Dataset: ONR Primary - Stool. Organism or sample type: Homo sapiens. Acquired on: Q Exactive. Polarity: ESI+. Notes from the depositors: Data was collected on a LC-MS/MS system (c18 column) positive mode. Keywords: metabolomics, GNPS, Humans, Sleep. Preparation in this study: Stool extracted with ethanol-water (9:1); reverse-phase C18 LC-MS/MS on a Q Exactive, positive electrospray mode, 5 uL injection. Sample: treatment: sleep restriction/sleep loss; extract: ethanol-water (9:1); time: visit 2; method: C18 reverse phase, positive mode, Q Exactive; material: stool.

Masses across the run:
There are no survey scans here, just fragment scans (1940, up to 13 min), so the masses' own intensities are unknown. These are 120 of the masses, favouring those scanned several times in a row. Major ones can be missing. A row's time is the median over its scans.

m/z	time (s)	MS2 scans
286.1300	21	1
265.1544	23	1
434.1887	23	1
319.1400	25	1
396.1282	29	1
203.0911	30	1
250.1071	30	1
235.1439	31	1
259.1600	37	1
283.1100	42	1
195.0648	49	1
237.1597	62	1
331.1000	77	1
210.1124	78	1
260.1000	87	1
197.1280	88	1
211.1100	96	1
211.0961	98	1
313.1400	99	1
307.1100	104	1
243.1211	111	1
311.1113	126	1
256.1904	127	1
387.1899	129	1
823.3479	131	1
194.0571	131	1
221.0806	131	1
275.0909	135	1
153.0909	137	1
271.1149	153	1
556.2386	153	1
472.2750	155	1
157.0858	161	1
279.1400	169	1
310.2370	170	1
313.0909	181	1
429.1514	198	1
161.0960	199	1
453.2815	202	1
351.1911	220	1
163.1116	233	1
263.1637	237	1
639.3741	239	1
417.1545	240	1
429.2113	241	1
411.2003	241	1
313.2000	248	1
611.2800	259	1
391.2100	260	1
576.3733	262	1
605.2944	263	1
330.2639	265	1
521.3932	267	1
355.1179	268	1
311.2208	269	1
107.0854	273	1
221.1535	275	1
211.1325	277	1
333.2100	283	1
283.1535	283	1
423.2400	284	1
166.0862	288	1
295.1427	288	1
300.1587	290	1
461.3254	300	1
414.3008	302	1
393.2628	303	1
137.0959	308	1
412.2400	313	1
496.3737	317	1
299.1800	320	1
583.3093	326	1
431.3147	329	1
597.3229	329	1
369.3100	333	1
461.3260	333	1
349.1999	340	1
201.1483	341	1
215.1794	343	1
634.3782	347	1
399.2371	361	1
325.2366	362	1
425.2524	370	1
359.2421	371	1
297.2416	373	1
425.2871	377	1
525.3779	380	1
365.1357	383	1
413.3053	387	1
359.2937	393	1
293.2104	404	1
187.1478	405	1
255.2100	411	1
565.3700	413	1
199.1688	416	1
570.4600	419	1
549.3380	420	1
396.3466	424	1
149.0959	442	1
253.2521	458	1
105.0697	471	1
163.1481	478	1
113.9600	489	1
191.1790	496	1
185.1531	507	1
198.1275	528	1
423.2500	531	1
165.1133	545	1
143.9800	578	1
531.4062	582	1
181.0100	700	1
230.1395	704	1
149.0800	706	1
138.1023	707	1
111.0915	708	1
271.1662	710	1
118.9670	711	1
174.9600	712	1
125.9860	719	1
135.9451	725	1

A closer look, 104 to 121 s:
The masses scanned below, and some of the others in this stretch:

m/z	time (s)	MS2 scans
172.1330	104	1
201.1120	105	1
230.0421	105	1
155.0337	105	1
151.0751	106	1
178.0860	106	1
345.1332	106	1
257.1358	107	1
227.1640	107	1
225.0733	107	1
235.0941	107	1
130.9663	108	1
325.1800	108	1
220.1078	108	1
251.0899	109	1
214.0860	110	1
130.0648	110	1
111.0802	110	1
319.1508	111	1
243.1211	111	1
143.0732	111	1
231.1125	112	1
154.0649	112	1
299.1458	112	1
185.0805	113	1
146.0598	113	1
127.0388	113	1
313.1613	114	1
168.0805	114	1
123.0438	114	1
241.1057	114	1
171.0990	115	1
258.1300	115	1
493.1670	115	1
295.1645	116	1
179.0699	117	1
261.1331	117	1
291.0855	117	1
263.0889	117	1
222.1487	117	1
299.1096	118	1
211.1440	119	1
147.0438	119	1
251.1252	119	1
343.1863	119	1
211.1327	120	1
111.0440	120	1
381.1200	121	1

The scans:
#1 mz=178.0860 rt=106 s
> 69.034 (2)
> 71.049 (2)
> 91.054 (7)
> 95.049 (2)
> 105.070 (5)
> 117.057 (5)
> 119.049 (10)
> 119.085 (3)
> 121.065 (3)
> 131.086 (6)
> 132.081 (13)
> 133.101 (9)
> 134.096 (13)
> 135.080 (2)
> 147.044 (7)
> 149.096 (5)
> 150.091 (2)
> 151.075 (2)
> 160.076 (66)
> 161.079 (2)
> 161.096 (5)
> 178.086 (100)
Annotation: Likely formula C10H11NO2 ([M+H]+, ion C10H12NO2+). Confidence 0.86.
Peaks: 91.054: C7H7+; 105.070: C8H9+; 119.049: C8H7O+; 119.085: C9H11+; 121.065: C8H9O+; 132.081: C9H10N+; 134.096: C9H12N+; 147.044: C9H7O2+; 160.076: C10H10NO+; 178.086: precursor
Candidates for C10H11NO2 [M+H]+, with the chance of each: CN1CC23CC1C=CC2=CC(=O)O3, p=6%; 3-(methylaminomethyl)-3H-2-benzofuran-1-one, CNCC1OC(=O)c2ccccc21, p=6%; other, p=88%

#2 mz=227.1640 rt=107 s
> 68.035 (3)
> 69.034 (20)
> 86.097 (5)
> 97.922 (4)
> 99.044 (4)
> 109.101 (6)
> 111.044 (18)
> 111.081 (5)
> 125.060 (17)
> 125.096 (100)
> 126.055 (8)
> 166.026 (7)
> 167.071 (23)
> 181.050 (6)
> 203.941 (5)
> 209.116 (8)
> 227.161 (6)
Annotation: Tentative composition C13H23O3+. Confidence 0.79.
Peaks: 69.034: C4H5O+; 99.044: C5H7O2+; 109.101: C8H13+; 111.044: C6H7O2+; 111.081: C7H11O+; 125.060: C7H9O2+; 125.096: C8H13O+

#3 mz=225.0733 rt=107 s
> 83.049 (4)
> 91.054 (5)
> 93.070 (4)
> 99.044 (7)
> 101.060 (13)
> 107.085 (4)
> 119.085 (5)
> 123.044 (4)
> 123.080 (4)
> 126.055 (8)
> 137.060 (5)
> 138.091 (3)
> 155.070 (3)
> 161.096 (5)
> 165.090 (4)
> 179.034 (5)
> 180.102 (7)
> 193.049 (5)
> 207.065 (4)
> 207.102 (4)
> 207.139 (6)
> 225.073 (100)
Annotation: Tentative composition C9H14NaO5+. This spectrum alone may not be enough to confirm it. Confidence 0.58.
Peaks: 83.049: C5H7O+; 91.054: C7H7+; 93.070: C7H9+; 99.044: C5H7O2+; 101.060: C5H9O2+; 107.085: C8H11+; 123.044: C7H7O2+; 123.080: C8H11O+; 137.060: C8H9O2+; 155.070: C8H11O3+; 225.073: precursor

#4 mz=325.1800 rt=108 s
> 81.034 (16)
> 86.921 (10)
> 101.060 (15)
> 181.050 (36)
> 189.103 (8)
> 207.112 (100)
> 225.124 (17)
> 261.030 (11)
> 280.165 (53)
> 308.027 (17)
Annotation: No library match. Formula: undetermined. By mass alone: 101.060 C5H9O2+, 81.034 C5H5O+.

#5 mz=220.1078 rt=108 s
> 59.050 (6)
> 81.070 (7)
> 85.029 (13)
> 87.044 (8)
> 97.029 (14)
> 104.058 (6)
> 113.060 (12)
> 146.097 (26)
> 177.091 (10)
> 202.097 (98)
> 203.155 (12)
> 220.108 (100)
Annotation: The ion is C11H14N3O2+. Confidence 0.95.
Peaks: 59.050: C3H7O+; 81.070: C6H9+; 85.029: C4H5O2+; 87.044: C4H7O2+; 97.029: C5H5O2+; 113.060: C6H9O2+; 146.097: C10H12N+; 202.097: C11H12N3O+; 220.108: precursor

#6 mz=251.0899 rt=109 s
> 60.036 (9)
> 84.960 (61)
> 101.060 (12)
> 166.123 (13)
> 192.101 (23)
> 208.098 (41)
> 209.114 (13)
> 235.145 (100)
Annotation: Tentative composition C13H15O5+. Possibly formed in the source. Some main peaks are unassigned, so the spectrum may be mixed.

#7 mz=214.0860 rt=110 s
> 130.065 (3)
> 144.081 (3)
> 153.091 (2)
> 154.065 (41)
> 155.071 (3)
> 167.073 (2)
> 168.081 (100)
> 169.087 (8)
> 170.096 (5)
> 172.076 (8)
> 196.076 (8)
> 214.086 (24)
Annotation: The ion is C13H12NO2+. Confidence 1.00.
Peaks: 154.065: C11H8N+; 168.081: C12H10N+; 170.096: C12H12N+; 172.076: C11H10NO+; 196.076: C13H10NO+; 214.086: precursor

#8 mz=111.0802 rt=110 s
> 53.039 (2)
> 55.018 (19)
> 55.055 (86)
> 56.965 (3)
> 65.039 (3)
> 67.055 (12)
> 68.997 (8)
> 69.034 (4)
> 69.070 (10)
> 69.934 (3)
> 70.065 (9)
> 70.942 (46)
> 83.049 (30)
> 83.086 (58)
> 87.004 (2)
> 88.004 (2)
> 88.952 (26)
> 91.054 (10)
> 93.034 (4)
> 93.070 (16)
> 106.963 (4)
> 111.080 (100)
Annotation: The ion is C7H11O+. Confidence 1.00.
Peaks: 55.018: C3H3O+; 55.055: C4H7+; 67.055: C5H7+; 69.034: C4H5O+; 69.070: C5H9+; 83.049: C5H7O+; 83.086: C6H11+; 93.070: C7H9+; 111.080: precursor

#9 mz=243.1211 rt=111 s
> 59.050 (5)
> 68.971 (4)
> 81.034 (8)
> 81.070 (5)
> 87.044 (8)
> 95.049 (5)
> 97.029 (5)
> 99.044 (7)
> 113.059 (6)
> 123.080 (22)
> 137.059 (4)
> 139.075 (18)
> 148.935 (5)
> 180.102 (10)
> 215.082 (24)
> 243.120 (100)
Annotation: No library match. Formula: undetermined. By mass alone: 123.080 C8H11O+, 113.059 C6H9O2+, 99.044 C5H7O2+, 95.049 C6H7O+, 87.044 C4H7O2+, 81.070 C6H9+, 81.034 C5H5O+, 59.050 C3H7O+.

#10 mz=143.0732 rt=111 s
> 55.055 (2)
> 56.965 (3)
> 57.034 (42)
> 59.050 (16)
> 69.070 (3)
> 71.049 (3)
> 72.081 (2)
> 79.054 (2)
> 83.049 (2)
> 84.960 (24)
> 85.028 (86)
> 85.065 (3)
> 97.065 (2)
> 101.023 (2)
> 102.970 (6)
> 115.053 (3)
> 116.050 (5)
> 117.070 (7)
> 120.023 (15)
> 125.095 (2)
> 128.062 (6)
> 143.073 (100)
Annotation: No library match. Formula: undetermined. By mass alone: 116.050 C8H6N+.

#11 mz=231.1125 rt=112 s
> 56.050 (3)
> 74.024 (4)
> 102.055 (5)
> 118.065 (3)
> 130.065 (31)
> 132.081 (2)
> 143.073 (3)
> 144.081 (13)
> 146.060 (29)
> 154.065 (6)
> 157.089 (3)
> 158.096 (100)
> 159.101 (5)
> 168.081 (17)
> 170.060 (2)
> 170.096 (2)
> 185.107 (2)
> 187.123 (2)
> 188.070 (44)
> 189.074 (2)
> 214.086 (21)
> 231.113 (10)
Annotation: Tetrahydroharman-3-carboxylic acid, C13H14N2O2, [M+H]+, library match (level 2). SMILES CC1NC(C(=O)O)Cc2c1[nH]c1ccccc21.
Peaks: 56.050: C3H6N+; 74.024: C2H4NO2+; 102.055: C4H8NO2+; 118.065: C8H8N+; 130.065: C9H8N+ indolylmethyl (quinolinium); 132.081: C9H10N+; 144.081: C10H10N+; 146.060: C9H8NO+; 154.065: C11H8N+; 158.096: C11H12N+; 168.081: C12H10N+; 170.060: C11H8NO+; 170.096: C12H12N+; 185.107: C12H13N2+; 187.123: C12H15N2+; 188.070: C11H10NO2+; 214.086: C13H12NO2+; 231.113: precursor

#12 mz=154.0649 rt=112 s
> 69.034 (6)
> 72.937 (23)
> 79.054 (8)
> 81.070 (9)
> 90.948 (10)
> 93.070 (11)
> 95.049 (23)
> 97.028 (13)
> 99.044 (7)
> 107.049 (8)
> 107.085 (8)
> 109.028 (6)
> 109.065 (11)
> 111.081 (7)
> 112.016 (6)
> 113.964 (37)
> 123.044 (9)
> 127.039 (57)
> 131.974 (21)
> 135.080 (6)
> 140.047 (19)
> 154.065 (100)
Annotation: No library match. Formula: undetermined.

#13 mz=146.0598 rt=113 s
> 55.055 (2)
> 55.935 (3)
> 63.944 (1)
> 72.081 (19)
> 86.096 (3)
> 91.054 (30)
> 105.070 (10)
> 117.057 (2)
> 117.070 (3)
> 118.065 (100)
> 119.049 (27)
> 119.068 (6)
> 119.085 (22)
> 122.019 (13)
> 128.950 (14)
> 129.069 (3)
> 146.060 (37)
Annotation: The ion is C9H8NO+. Possibly formed in the source. Confidence 1.00.
Peaks: 91.054: C7H7+; 118.065: C8H8N+; 119.049: C8H7O+; 146.060: precursor

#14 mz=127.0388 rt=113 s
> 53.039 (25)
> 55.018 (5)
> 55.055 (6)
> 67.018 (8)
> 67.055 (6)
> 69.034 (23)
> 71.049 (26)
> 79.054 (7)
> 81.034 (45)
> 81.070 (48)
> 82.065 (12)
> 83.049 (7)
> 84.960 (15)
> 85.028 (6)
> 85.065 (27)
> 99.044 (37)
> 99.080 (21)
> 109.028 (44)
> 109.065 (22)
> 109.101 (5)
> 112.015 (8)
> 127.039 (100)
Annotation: The ion is C6H7O3+. Confidence 0.99.
Peaks: 53.039: C4H5+; 55.018: C3H3O+; 55.055: C4H7+; 67.018: C4H3O+; 69.034: C4H5O+; 71.049: C4H7O+; 81.034: C5H5O+; 83.049: C5H7O+; 85.028: C4H5O2+; 99.044: C5H7O2+; 109.028: C6H5O2+; 112.015: C5H4O3+•; 127.039: precursor

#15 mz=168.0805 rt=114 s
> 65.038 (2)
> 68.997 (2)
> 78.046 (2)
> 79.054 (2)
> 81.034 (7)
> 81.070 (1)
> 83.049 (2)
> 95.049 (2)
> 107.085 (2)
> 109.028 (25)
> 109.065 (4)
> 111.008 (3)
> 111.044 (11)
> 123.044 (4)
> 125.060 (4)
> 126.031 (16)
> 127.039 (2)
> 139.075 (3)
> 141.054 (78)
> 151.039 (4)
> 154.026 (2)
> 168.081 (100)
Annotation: Tentative composition C12H10N+. A better scan would help confirm this.

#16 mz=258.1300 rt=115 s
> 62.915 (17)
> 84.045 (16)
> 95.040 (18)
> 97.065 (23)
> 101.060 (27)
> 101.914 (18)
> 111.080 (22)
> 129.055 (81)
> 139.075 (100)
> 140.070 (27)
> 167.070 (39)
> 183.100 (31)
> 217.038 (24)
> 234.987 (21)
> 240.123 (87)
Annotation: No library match. Formula: undetermined. By mass alone: 101.060 C5H9O2+.

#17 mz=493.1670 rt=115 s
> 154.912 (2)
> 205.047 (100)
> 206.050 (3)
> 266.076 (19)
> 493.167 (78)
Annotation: Likely formula C22H30O11 ([M+Na]+, ion C22H30NaO11+). Confidence 0.97.
Peaks: 205.047: C9H10NaO4+; 266.076: C11H15NaO6+•; 493.167: precursor
Candidates for C22H30O11 [M+Na]+, with the chance of each: COc1cc(C(O)C(CO)Oc2c(OC)cc(C(O)C(O)CO)cc2OC)cc(OC)c1O (in silico), p=18%; other, p=82%

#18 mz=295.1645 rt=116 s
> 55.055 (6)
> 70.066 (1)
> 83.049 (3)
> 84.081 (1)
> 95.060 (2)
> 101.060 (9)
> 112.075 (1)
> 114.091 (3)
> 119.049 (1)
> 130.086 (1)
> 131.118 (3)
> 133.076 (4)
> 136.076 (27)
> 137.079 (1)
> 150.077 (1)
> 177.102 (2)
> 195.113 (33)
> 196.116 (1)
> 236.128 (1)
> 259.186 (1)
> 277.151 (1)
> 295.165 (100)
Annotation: The ion is C15H23N2O4+. Confidence 1.00.
Peaks: 55.055: C4H7+; 83.049: C5H7O+; 95.060: C5H7N2+; 101.060: C5H9O2+; 114.091: C6H12NO+; 131.118: C6H15N2O+; 133.076: C8H9N2+; 136.076: C8H10NO+; 177.102: C10H13N2O+; 195.113: C10H15N2O2+; 295.165: precursor

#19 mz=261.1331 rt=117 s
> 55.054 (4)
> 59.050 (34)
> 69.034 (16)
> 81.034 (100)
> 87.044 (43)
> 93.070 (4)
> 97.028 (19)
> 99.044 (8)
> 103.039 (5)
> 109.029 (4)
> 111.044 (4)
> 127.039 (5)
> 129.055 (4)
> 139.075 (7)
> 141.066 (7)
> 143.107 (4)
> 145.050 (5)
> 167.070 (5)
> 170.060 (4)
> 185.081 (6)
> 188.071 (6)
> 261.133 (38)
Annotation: Likely formula C12H20O6 ([M+H]+, ion C12H21O6+). Confidence 0.84.
Peaks: 59.050: C3H7O+; 69.034: C4H5O+; 81.034: C5H5O+; 87.044: C4H7O2+; 93.070: C7H9+; 97.028: C5H5O2+; 99.044: C5H7O2+; 103.039: C4H7O3+; 109.029: C6H5O2+; 111.044: C6H7O2+; 127.039: C6H7O3+; 139.075: C8H11O2+; 145.050: C6H9O4+; 167.070: C9H11O3+; 185.081: C9H13O4+; 261.133: precursor

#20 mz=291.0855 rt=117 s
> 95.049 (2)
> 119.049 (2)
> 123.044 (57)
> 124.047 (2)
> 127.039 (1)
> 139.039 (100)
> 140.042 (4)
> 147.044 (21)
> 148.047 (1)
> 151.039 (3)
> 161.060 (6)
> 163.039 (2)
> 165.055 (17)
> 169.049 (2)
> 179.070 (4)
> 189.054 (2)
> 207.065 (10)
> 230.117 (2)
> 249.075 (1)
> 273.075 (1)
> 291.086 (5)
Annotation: [M+H]+ of epicatechin (C15H14O6); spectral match. Oc1cc(O)c2c(c1)OC(c1ccc(O)c(O)c1)C(O)C2 Ambiguous: 3`,4,4`,5,7-Pentahydroxyflavan (Oc1cc(O)c2c(c1)OC(c1ccc(O)c(O)c1)CC2O) fits too. Compound class: Phenylpropanoids and polyketides / Flavonoids.
Peaks: 95.049: C6H7O+; 119.049: C8H7O+; 123.044: C7H7O2+; 127.039: C6H7O3+; 139.039: C7H7O3+; 147.044: C9H7O2+; 151.039: C8H7O3+; 161.060: C10H9O2+; 163.039: C9H7O3+; 165.055: C9H9O3+; 169.049: C8H9O4+; 179.070: C10H11O3+; 189.054: C11H9O3+; 207.065: C11H11O4+; 291.086: precursor

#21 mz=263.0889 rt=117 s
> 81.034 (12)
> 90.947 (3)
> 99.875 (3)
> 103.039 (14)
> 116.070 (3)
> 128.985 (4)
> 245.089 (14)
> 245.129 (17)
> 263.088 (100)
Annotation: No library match. Formula: undetermined. By mass alone: 116.070 C5H10NO2+, 103.039 C4H7O3+, 81.034 C5H5O+.

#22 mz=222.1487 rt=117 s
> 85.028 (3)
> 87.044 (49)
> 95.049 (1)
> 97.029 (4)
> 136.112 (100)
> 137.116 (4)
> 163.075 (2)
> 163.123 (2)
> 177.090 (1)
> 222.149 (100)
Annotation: The ion is C13H20NO2+. Confidence 1.00.
Peaks: 87.044: C4H7O2+; 136.112: C9H14N+; 222.149: precursor

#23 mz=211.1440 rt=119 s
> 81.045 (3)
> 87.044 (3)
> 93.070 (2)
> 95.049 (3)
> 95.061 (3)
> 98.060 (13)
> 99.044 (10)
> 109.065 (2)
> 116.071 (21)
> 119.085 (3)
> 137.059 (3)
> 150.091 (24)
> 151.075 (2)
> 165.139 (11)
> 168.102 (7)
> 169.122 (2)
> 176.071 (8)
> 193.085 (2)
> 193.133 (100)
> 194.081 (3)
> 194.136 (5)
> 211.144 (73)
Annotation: Likely formula C11H18N2O2 ([M+H]+, ion C11H19N2O2+). Confidence 0.92.
Peaks: 98.060: C5H8NO+; 99.044: C5H7O2+; 116.071: C5H10NO2+; 150.091: C9H12NO+; 165.139: C10H17N2+; 168.102: C9H14NO2+; 193.133: C11H17N2O+; 211.144: precursor
Candidates for C11H18N2O2 [M+H]+, with the chance of each: 8-(1H-imidazol-5-yl)octanoic acid, O=C(O)CCCCCCCc1cnc[nH]1, p=49%; other, p=51%

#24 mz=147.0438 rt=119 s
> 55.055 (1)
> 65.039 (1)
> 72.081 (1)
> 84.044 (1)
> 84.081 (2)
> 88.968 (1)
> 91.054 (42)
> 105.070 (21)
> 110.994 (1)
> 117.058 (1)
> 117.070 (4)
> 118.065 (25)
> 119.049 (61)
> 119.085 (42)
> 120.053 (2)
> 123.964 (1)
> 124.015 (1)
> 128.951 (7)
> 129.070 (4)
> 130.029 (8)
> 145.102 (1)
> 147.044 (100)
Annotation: The ion is C9H7O2+. Possibly formed in the source. Confidence 1.00.
Peaks: 91.054: C7H7+; 119.049: C8H7O+; 147.044: precursor

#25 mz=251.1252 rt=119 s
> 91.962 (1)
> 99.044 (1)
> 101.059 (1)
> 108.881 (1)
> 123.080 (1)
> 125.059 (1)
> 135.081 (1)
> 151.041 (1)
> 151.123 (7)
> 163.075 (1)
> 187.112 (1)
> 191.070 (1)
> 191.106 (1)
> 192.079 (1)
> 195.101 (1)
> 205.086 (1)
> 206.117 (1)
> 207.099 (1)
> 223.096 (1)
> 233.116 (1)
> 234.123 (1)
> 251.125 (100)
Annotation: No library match. Formula: undetermined. By mass alone: 123.080 C8H11O+, 101.059 C5H9O2+.

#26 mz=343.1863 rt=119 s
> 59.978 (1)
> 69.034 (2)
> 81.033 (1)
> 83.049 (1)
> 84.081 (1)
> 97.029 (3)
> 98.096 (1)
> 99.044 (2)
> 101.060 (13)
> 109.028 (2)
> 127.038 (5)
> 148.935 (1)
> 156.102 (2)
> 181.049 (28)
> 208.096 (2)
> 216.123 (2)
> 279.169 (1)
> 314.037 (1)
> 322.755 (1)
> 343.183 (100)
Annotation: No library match. Formula candidates: C16H27N2O6+, score 0.14. By mass alone: 156.102 C8H14NO2+, 101.060 C5H9O2+, 99.044 C5H7O2+, 97.029 C5H5O2+, 69.034 C4H5O+.

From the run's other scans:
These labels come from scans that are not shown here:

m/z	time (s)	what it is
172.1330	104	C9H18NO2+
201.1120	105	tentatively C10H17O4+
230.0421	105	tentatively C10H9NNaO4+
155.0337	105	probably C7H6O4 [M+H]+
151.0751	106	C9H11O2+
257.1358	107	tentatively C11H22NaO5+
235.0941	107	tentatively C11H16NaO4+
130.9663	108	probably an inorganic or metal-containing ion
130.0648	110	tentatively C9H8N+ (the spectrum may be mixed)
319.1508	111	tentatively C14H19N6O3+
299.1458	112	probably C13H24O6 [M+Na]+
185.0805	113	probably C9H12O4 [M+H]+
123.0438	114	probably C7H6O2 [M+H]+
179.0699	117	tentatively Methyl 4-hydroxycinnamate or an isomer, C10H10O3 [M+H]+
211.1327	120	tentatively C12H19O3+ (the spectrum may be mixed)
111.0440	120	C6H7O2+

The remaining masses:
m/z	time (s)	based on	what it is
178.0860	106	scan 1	probably C10H11NO2 [M+H]+
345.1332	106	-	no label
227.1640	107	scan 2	tentatively C13H23O3+
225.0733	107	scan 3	tentatively C9H14NaO5+
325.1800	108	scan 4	no label
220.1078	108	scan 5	C11H14N3O2+
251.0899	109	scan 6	tentatively C13H15O5+ (the spectrum may be mixed)
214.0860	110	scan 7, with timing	probably [M+H-NH3]+ of the molecule that gives 231.1125 (putatively Tetrahydroharman-3-carboxylic acid)
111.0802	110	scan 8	C7H11O+
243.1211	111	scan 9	no label
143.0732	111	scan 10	no label
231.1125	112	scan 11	putatively Tetrahydroharman-3-carboxylic acid, C13H14N2O2 [M+H]+
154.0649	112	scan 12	no label
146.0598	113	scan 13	C9H8NO+
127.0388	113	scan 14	C6H7O3+
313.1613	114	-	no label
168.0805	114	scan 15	tentatively C12H10N+
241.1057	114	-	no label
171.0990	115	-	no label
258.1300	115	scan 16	no label
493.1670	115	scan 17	probably C22H30O11 [M+Na]+
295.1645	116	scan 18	C15H23N2O4+
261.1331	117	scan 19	probably C12H20O6 [M+H]+
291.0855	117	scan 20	putatively epicatechin or an isomer, C15H14O6 [M+H]+
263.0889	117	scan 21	no label
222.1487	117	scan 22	C13H20NO2+
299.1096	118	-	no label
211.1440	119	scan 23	probably C11H18N2O2 [M+H]+
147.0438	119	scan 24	C9H7O2+
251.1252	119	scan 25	no label
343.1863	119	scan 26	no label
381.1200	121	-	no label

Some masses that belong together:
- At 112 s, 2 masses probably come from one molecule, putatively Tetrahydroharman-3-carboxylic acid (C13H14N2O2): 231.1125 [M+H]+ and 214.0860 [M+H-NH3]+.